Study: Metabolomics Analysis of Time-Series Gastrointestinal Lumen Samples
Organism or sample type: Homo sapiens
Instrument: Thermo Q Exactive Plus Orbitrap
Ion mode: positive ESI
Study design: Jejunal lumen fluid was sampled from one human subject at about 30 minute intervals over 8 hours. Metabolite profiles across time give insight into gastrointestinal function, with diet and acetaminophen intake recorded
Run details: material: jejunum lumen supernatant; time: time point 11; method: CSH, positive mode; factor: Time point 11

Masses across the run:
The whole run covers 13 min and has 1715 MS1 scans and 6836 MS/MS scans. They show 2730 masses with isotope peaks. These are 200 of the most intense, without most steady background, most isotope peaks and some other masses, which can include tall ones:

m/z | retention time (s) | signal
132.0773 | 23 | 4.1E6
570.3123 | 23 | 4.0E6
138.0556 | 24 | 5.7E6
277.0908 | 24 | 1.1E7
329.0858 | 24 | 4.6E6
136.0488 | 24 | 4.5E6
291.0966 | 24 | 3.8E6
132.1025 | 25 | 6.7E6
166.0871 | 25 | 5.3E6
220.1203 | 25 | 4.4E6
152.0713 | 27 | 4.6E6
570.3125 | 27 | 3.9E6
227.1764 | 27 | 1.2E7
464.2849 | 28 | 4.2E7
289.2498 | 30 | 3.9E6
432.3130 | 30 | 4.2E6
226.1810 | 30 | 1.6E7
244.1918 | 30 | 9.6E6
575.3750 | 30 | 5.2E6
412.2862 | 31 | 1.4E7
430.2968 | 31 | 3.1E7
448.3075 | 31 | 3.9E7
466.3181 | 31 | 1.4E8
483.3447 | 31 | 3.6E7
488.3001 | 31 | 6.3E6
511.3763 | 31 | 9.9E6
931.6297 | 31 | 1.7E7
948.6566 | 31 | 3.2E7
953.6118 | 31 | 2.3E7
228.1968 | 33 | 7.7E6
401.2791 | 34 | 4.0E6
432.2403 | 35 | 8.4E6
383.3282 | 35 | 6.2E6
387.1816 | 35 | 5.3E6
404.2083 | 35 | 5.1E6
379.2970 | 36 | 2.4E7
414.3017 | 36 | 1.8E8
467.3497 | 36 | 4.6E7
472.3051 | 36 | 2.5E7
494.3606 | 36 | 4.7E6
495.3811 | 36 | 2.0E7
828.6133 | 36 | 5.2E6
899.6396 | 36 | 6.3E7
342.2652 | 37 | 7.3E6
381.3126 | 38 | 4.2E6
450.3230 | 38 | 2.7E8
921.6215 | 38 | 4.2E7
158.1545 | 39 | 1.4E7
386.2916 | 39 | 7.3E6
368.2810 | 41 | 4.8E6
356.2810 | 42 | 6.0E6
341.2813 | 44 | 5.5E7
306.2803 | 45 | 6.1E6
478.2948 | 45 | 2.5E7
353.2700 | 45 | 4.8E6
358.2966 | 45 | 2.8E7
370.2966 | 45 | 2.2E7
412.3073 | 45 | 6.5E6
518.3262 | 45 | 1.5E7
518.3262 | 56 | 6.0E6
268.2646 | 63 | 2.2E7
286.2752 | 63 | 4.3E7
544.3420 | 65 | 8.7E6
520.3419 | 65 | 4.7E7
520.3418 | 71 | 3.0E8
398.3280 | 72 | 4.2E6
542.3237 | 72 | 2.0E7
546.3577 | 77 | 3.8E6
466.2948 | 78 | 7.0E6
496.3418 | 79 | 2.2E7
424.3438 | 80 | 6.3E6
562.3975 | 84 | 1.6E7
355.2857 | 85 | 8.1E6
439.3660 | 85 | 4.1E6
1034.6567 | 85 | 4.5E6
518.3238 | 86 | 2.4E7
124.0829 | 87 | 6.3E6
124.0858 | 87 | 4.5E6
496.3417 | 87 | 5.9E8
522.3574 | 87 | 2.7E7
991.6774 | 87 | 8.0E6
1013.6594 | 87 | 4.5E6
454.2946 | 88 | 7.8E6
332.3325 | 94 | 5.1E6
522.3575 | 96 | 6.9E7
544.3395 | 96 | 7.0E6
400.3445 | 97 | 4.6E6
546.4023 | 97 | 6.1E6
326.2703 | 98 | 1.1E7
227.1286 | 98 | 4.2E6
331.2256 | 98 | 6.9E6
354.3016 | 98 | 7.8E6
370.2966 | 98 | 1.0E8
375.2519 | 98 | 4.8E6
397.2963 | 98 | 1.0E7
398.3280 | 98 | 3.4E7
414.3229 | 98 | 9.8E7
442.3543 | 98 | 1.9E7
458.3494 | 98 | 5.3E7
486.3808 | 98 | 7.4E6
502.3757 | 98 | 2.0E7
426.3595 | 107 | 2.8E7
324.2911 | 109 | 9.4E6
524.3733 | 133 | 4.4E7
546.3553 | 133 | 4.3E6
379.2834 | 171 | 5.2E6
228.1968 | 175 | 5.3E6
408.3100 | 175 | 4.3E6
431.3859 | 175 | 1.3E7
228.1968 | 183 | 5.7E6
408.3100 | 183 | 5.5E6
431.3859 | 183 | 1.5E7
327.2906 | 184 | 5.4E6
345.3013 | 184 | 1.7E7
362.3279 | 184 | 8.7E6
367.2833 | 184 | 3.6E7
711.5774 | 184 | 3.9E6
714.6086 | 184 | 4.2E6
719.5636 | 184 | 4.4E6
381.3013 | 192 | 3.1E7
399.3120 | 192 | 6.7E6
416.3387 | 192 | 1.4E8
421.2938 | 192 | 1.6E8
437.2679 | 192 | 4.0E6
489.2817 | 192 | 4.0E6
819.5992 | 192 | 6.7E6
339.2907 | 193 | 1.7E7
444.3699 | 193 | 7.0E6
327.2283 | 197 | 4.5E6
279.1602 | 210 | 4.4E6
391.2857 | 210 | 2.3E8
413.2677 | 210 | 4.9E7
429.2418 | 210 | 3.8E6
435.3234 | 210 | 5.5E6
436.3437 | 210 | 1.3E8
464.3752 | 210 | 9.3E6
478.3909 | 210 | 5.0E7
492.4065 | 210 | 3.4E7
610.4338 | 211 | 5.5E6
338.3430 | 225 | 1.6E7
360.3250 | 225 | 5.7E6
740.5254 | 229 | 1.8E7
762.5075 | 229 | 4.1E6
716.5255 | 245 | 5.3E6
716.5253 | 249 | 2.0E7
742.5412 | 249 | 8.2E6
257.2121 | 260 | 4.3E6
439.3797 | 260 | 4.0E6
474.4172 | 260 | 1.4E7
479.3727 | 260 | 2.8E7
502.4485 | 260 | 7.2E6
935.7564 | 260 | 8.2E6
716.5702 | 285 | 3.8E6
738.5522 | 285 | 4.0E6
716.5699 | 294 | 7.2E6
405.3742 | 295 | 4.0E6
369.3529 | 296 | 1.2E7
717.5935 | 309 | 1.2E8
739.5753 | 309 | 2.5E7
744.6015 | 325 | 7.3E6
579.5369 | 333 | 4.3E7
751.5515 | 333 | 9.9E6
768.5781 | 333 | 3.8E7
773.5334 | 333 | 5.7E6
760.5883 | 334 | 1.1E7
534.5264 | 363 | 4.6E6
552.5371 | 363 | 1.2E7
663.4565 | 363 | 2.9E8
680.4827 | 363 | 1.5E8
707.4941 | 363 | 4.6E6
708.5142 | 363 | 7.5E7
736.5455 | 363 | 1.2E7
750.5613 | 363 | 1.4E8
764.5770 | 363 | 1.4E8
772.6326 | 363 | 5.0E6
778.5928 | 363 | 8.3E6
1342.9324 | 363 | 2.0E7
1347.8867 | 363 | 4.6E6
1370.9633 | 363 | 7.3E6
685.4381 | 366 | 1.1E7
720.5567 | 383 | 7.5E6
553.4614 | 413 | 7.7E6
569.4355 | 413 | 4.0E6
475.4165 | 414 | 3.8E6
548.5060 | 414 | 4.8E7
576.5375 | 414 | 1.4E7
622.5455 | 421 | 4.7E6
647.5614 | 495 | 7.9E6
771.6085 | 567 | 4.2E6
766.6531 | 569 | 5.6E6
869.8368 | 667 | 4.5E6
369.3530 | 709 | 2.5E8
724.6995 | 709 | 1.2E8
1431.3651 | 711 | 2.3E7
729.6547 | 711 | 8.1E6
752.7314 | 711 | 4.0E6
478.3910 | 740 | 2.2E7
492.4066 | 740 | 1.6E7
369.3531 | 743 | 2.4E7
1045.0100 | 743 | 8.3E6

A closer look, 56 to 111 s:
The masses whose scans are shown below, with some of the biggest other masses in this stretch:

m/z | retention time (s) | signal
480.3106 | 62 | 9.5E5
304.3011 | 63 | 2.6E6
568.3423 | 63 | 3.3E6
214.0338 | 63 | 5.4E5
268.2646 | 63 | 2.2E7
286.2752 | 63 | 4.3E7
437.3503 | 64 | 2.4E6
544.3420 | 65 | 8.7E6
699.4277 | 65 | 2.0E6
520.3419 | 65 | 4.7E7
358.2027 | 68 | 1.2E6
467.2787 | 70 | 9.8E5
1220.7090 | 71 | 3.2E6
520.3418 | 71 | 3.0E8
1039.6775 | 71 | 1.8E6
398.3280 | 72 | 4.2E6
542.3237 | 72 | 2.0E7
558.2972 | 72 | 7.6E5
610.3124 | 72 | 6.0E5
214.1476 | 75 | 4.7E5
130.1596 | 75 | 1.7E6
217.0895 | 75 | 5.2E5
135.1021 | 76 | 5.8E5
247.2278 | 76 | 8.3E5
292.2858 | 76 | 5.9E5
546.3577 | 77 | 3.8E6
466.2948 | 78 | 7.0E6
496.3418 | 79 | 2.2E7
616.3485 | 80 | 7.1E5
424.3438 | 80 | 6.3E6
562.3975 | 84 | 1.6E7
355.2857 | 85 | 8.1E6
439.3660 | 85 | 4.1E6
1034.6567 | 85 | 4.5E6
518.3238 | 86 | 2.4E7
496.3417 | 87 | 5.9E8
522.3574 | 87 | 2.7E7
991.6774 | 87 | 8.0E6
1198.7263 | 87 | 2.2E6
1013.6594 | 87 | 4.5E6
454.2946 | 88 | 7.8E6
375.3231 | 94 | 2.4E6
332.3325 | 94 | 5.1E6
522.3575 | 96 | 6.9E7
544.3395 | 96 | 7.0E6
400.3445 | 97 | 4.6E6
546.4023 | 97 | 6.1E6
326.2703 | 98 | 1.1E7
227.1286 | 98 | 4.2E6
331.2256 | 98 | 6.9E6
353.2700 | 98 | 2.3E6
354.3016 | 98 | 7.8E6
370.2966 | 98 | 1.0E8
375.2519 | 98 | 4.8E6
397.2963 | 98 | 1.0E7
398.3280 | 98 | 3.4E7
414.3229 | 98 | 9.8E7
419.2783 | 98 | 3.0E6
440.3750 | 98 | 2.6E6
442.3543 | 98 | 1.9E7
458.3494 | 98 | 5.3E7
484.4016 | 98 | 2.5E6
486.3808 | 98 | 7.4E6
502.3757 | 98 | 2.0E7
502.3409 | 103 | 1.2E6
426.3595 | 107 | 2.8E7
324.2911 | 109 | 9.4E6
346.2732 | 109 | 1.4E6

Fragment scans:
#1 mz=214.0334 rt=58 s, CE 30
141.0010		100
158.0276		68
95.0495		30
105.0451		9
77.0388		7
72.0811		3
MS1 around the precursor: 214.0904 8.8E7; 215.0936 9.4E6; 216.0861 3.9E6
Unknown. The spectrum may be mixed.

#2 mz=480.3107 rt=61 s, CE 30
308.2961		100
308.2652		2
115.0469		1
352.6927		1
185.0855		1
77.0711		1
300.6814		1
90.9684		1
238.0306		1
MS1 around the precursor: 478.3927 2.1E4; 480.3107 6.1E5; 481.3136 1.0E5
Ion formula probably C23H47NO7P+. Estimated probability 0.78. Class: Glycerophospholipids.
Structure candidates for C23H46NO7P [M+H]+, most likely first:
  GP-NAE 18:1, CCCCCCCCC=CCCCCCCCC(=O)NCCOP(=O)(O)OCC(O)CO (0.62)
  other (0.38)

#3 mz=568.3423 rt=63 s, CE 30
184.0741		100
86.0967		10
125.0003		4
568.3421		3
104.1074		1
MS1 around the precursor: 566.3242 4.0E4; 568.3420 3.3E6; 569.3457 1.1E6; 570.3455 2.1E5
Probably LPC 22:6, C30H50NO7P, as [M+H]+. Estimated probability 0.84.

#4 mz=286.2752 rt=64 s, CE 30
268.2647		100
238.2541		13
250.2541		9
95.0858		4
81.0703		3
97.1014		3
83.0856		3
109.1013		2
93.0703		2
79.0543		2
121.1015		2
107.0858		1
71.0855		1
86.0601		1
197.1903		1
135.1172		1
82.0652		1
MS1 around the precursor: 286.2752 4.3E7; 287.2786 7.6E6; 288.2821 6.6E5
Likely formula C17H35NO2 ([M+H]+, ion C17H36NO2+). Estimated probability 1.00. Class: Organooxygen compounds.

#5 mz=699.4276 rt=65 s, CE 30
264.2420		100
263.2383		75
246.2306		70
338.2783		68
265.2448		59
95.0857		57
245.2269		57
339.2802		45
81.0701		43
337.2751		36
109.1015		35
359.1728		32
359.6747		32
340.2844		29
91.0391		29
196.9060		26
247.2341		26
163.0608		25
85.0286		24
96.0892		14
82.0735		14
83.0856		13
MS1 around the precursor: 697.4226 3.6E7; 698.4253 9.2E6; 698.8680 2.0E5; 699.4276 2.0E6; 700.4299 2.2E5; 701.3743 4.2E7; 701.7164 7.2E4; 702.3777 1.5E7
Fragments with one fitting formula: 163.0608 C6H11O5+, 109.1015 C8H13+, 95.0857 C7H11+, 91.0391 C3H7O3+, 81.0701 C6H9+. Often a marker: 163.0608 (hexose oxonium); isomers are possible.

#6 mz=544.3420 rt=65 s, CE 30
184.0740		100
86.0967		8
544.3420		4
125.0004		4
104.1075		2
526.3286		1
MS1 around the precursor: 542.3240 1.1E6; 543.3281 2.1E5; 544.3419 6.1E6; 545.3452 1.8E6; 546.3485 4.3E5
A weak lead: LPC 20:4, C28H50NO7P, [M+H]+. Estimated probability 0.53.

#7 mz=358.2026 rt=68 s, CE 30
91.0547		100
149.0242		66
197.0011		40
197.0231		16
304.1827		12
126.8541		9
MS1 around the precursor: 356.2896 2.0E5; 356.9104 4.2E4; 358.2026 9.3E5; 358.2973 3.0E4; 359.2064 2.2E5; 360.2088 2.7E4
Ion formula probably C21H28NO4+. Estimated probability 0.88.

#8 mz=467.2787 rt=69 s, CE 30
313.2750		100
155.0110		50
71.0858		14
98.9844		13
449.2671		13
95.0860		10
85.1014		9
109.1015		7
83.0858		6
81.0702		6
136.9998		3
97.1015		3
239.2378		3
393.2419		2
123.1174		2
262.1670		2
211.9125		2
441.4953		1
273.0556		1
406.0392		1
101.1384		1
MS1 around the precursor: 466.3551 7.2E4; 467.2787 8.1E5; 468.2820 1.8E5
Ion formula probably C22H44O8P+. Estimated probability 0.68.

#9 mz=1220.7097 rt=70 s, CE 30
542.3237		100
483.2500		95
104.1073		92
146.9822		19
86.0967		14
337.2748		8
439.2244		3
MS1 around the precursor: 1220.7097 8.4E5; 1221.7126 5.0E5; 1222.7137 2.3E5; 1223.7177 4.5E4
Fragments with one fitting formula: 104.1073 C5H14NO+, 86.0967 C5H12N+. Often a marker: 104.1073 (choline); isomers are possible.

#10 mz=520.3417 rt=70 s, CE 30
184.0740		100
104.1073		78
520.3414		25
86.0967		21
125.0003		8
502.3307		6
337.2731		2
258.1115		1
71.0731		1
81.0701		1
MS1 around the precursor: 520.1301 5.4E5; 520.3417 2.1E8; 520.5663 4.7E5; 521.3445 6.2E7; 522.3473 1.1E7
Lipid: LPC 18:2 (C26H50NO7P, [M+H]+).

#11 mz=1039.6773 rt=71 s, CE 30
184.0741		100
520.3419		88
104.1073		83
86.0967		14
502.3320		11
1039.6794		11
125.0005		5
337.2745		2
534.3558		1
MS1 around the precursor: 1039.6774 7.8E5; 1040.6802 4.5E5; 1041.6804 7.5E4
Comes out with scan 10, and together they fit one molecule, C26H50NO7P, as [M+H]+ there and [2M+H]+ here. So this ion is probably C52H101N2O14P2+.

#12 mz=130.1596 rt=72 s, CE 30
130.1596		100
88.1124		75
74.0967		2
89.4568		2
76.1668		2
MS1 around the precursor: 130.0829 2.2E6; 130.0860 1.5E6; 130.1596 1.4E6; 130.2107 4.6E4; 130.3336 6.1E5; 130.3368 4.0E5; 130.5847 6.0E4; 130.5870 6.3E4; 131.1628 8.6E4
Composition C8H20N+; not identified further. Estimated probability 1.00. Class: Organonitrogen compounds. The spectrum may be mixed.

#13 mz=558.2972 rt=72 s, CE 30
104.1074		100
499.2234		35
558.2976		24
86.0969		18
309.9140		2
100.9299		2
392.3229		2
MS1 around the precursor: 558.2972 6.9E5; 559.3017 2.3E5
Comes out with scan 10, and the two masses fit one molecule, C26H50NO7P, as [M+H]+ there and [M+K]+ here. A weak lead: LPC 18:2, C26H50NO7P, [M+K]+. Estimated probability 0.58.

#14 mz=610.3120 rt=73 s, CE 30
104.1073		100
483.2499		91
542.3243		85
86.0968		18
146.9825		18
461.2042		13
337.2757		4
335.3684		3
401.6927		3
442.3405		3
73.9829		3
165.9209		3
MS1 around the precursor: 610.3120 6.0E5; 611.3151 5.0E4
Fragments with one fitting formula: 104.1073 C5H14NO+, 86.0968 C5H12N+. Often a marker: 104.1073 (choline), 86.0968 (leucine or isoleucine immonium); isomers are possible.

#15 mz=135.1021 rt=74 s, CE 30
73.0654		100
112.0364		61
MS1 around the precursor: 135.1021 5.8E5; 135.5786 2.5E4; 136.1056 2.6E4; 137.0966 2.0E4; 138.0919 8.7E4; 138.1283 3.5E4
Likely formula C6H14O3 ([M+H]+, ion C6H15O3+). Estimated probability 0.75. Class: Organooxygen compounds. This scan alone may not settle the call.
Structure candidates for C6H14O3 [M+H]+, most likely first:
  2-(2-Ethoxyethoxy)ethanol, CCOCCOCCO (0.29)
  other (0.71)

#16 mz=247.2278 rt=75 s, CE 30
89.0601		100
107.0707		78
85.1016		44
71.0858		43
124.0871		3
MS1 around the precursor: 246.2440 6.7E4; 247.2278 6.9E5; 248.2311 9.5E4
Tentatively 2-(2-decoxyethoxy)ethanol, CCCCCCCCCCOCCOCCO or a related isomer (C14H30O3, [M+H]+). Estimated probability 0.68. Class: Organooxygen compounds.

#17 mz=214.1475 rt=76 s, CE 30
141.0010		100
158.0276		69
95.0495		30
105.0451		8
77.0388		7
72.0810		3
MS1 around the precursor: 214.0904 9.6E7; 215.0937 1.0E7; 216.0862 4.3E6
Not annotated. The spectrum may be mixed.

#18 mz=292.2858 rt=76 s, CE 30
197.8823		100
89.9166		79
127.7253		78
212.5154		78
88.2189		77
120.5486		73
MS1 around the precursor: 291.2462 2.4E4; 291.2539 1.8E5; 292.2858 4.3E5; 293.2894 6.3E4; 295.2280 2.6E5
Ion formula probably C16H38NO3+. This scan alone may not settle the call. Much of the strong signal is not assigned to this ion.

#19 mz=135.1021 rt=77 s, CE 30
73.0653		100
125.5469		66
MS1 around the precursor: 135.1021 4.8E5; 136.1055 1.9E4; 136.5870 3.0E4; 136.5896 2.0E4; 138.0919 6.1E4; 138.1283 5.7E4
Tentatively 2-(2-Ethoxyethoxy)ethanol, CCOCCOCCO (C6H14O3, [M+H]+). Estimated probability 0.66. Class: Organooxygen compounds. This scan alone may not settle the call.
Structure candidates for C6H14O3 [M+H]+, most likely first:
  2-(2-Ethoxyethoxy)ethanol, CCOCCOCCO (0.66)
  other (0.34)

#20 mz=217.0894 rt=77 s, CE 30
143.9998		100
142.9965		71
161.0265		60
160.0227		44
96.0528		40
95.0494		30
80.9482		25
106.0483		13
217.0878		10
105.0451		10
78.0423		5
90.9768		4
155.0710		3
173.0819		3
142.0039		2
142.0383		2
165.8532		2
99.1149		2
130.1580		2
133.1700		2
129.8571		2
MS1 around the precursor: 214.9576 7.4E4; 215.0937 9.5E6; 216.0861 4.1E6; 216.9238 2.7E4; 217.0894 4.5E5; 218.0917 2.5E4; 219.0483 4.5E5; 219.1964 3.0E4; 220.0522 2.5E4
Precursor loses C4H8 to 161.0265. Fragments with one fitting formula: 95.0494 C6H7O+.

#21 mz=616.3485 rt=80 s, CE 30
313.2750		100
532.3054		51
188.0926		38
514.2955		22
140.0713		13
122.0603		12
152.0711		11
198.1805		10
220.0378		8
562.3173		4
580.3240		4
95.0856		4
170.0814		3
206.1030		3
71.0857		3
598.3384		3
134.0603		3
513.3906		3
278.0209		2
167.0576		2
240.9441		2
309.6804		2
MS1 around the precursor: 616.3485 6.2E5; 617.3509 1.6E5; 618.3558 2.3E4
Likely formula C27H54NO12P ([M+H]+, ion C27H55NO12P+). Estimated probability 0.88. Class: Glycerophospholipids.
Structure candidates for C27H54NO12P [M+H]+, most likely first:
  CCCCCCCCCCCCCCCC(=O)OCC(O)COP(=O)(O)OCCNCC1(O)OCC(O)C(O)C1O (0.41)
  CCCCCCCCCCCCCCCC(=O)OC(CO)COP(=O)(O)OCCNCC1(O)OCC(O)C(O)C1O (0.13)
  other (0.46)

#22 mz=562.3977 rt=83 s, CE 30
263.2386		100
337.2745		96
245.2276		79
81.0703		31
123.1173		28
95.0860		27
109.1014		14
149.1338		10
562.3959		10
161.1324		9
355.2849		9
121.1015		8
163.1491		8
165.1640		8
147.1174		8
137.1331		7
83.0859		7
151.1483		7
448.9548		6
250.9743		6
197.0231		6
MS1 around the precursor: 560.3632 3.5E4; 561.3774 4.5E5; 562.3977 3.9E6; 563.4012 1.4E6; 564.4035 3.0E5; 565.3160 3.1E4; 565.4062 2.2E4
Formula candidates: C29H56NO9+ 0.84. Fragments with one fitting formula: 123.1173 C9H15+, 121.1015 C9H13+, 109.1014 C8H13+, 95.0860 C7H11+, 81.0703 C6H9+.

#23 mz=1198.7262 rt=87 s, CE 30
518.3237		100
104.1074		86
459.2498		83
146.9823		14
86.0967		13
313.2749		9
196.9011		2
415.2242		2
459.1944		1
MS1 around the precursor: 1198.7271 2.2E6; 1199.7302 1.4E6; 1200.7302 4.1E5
Fragments with one fitting formula: 104.1074 C5H14NO+, 86.0967 C5H12N+. Often a marker: 104.1074 (choline); isomers are possible.

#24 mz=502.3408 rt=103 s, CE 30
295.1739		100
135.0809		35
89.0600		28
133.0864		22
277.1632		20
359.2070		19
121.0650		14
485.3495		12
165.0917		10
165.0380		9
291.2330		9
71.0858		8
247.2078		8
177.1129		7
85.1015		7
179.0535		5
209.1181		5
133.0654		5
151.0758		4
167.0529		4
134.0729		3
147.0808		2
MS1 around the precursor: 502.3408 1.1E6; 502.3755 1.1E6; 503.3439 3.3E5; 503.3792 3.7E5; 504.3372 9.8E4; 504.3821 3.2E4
Fragments with one fitting formula: 165.0917 C10H13O2+, 135.0809 C9H11O+, 133.0864 C6H13O3+, 121.0650 C8H9O+, 89.0600 C4H9O2+. Often a marker: 133.0864 (polyethylene glycol unit), 89.0600 (polyethylene glycol unit); isomers are possible. The spectrum may be mixed.

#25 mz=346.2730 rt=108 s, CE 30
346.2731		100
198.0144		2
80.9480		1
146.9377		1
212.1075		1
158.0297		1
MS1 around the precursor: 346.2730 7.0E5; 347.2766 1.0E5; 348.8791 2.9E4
Composition C20H37NNaO2+; not identified further. Another ion of the same compound would help confirm this.

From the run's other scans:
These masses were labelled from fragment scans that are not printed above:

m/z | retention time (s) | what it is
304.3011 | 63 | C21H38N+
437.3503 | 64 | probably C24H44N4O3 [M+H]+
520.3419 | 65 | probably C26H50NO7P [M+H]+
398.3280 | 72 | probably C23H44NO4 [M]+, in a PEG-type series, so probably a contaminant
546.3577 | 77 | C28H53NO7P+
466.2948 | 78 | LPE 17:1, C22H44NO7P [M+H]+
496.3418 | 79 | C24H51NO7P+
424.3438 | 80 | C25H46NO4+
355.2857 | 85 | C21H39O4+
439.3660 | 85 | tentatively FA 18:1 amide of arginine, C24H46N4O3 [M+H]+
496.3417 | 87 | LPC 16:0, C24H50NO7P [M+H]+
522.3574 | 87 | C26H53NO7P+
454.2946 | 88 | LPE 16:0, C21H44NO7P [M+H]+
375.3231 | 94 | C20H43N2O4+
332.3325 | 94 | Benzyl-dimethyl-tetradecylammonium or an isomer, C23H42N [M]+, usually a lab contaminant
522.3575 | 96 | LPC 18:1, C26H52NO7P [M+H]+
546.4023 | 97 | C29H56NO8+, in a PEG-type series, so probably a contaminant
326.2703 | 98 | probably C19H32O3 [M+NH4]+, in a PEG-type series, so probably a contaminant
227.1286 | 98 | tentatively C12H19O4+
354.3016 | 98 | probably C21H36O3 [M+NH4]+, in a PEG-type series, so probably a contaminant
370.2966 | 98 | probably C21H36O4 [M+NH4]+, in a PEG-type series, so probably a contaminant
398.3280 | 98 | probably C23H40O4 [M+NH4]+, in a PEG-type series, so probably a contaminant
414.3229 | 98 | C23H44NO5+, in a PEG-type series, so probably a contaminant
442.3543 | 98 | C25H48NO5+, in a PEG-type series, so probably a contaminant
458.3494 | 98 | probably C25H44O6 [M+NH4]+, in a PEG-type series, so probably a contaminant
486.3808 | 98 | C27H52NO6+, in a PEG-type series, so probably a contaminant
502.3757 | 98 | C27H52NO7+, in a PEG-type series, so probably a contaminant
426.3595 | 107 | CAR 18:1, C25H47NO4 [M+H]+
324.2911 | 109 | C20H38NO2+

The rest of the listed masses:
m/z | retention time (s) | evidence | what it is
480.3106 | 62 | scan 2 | tentatively C23H47NO7P+
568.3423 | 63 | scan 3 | likely LPC 22:6, C30H50NO7P [M+H]+
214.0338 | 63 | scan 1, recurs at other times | unknown (perhaps background, or a peak's tail)
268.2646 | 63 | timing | probably [M+H-H2O]+ of the molecule that gives 286.2752 (C17H35NO2)
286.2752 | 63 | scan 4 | probably C17H35NO2 [M+H]+
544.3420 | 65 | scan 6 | tentatively LPC 20:4, C28H50NO7P [M+H]+
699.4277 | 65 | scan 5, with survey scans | probably an isotope peak of 696.4194
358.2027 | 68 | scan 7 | tentatively C21H28NO4+
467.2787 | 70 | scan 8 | tentatively C22H44O8P+
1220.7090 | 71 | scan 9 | unknown
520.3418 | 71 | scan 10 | LPC 18:2, C26H50NO7P [M+H]+
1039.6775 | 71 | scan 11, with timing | probably [2M+H]+ of the molecule that gives 520.3418 (LPC 18:2)
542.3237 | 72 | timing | probably [M+Na]+ of the molecule that gives 520.3418 (LPC 18:2)
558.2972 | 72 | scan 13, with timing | probably [M+K]+ of the molecule that gives 520.3418 (LPC 18:2)
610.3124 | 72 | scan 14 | unknown
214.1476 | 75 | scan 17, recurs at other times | unknown (perhaps background, or a peak's tail)
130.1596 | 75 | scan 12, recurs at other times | C8H20N+ (the spectrum may be mixed) (perhaps background, or a peak's tail)
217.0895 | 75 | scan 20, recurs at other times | unknown (perhaps background, or a peak's tail)
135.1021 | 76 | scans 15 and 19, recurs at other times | tentatively 2-(2-Ethoxyethoxy)ethanol, C6H14O3 [M+H]+, usually a lab contaminant (perhaps background, or a peak's tail)
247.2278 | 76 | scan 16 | tentatively 2-(2-decoxyethoxy)ethanol or an isomer, C14H30O3 [M+H]+, usually a lab contaminant
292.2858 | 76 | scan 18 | tentatively C16H38NO3+ (the spectrum may be mixed)
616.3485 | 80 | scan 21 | probably C27H54NO12P [M+H]+
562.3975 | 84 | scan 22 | unknown
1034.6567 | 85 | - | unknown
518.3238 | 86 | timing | probably [M+Na]+ of the molecule that gives 496.3417 (LPC 16:0)
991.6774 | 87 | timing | probably [2M+H]+ of the molecule that gives 496.3417 (LPC 16:0)
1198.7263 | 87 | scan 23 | unknown
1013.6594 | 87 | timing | probably [2M+Na]+ of the molecule that gives 496.3417 (LPC 16:0)
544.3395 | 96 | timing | probably [M+Na]+ of the molecule that gives 522.3575 (LPC 18:1)
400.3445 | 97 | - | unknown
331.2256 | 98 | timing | probably [M+Na]+ of the molecule that gives 326.2703 (C19H32O3), in a PEG-type series, so probably a contaminant
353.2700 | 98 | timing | probably [M+H]+ of the molecule that gives 370.2966 (C21H36O4), in a PEG-type series, so probably a contaminant
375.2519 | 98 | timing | probably [M+Na]+ of the molecule that gives 370.2966 (C21H36O4), in a PEG-type series, so probably a contaminant
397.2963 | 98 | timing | probably [M+H]+ of the molecule that gives 414.3229 (C23H40O5), in a PEG-type series, so probably a contaminant
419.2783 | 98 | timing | probably [M+Na]+ of the molecule that gives 414.3229 (C23H40O5), in a PEG-type series, so probably a contaminant
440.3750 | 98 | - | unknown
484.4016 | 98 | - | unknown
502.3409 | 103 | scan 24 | unknown
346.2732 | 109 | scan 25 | probably C20H37NNaO2+

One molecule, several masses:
- At 63 s, 2 masses probably come from one molecule, C17H35NO2: 286.2752 [M+H]+ and 268.2646 [M+H-H2O]+.
- At 71 s, 4 masses probably come from one molecule, LPC 18:2 (C26H50NO7P): 520.3418 [M+H]+, 542.3237 [M+Na]+, 558.2972 [M+K]+ and 1039.6775 [2M+H]+.
- At 87 s, 4 masses probably come from one molecule, LPC 16:0 (C24H50NO7P): 496.3417 [M+H]+, 518.3238 [M+Na]+, 991.6774 [2M+H]+ and 1013.6594 [2M+Na]+.
- At 96 s, 2 masses probably come from one molecule, LPC 18:1 (C26H52NO7P): 522.3575 [M+H]+ and 544.3395 [M+Na]+.
- At 98 s, 2 masses probably come from one molecule, C19H32O3, in a PEG-type series, so probably a contaminant: 326.2703 [M+NH4]+ and 331.2256 [M+Na]+.
- At 98 s, 3 masses probably come from one molecule, C21H36O4, in a PEG-type series, so probably a contaminant: 370.2966 [M+NH4]+, 353.2700 [M+H]+ and 375.2519 [M+Na]+.
- At 98 s, 3 masses probably come from one molecule, C23H40O5, in a PEG-type series, so probably a contaminant: 414.3229 [M+NH4]+, 397.2963 [M+H]+ and 419.2783 [M+Na]+.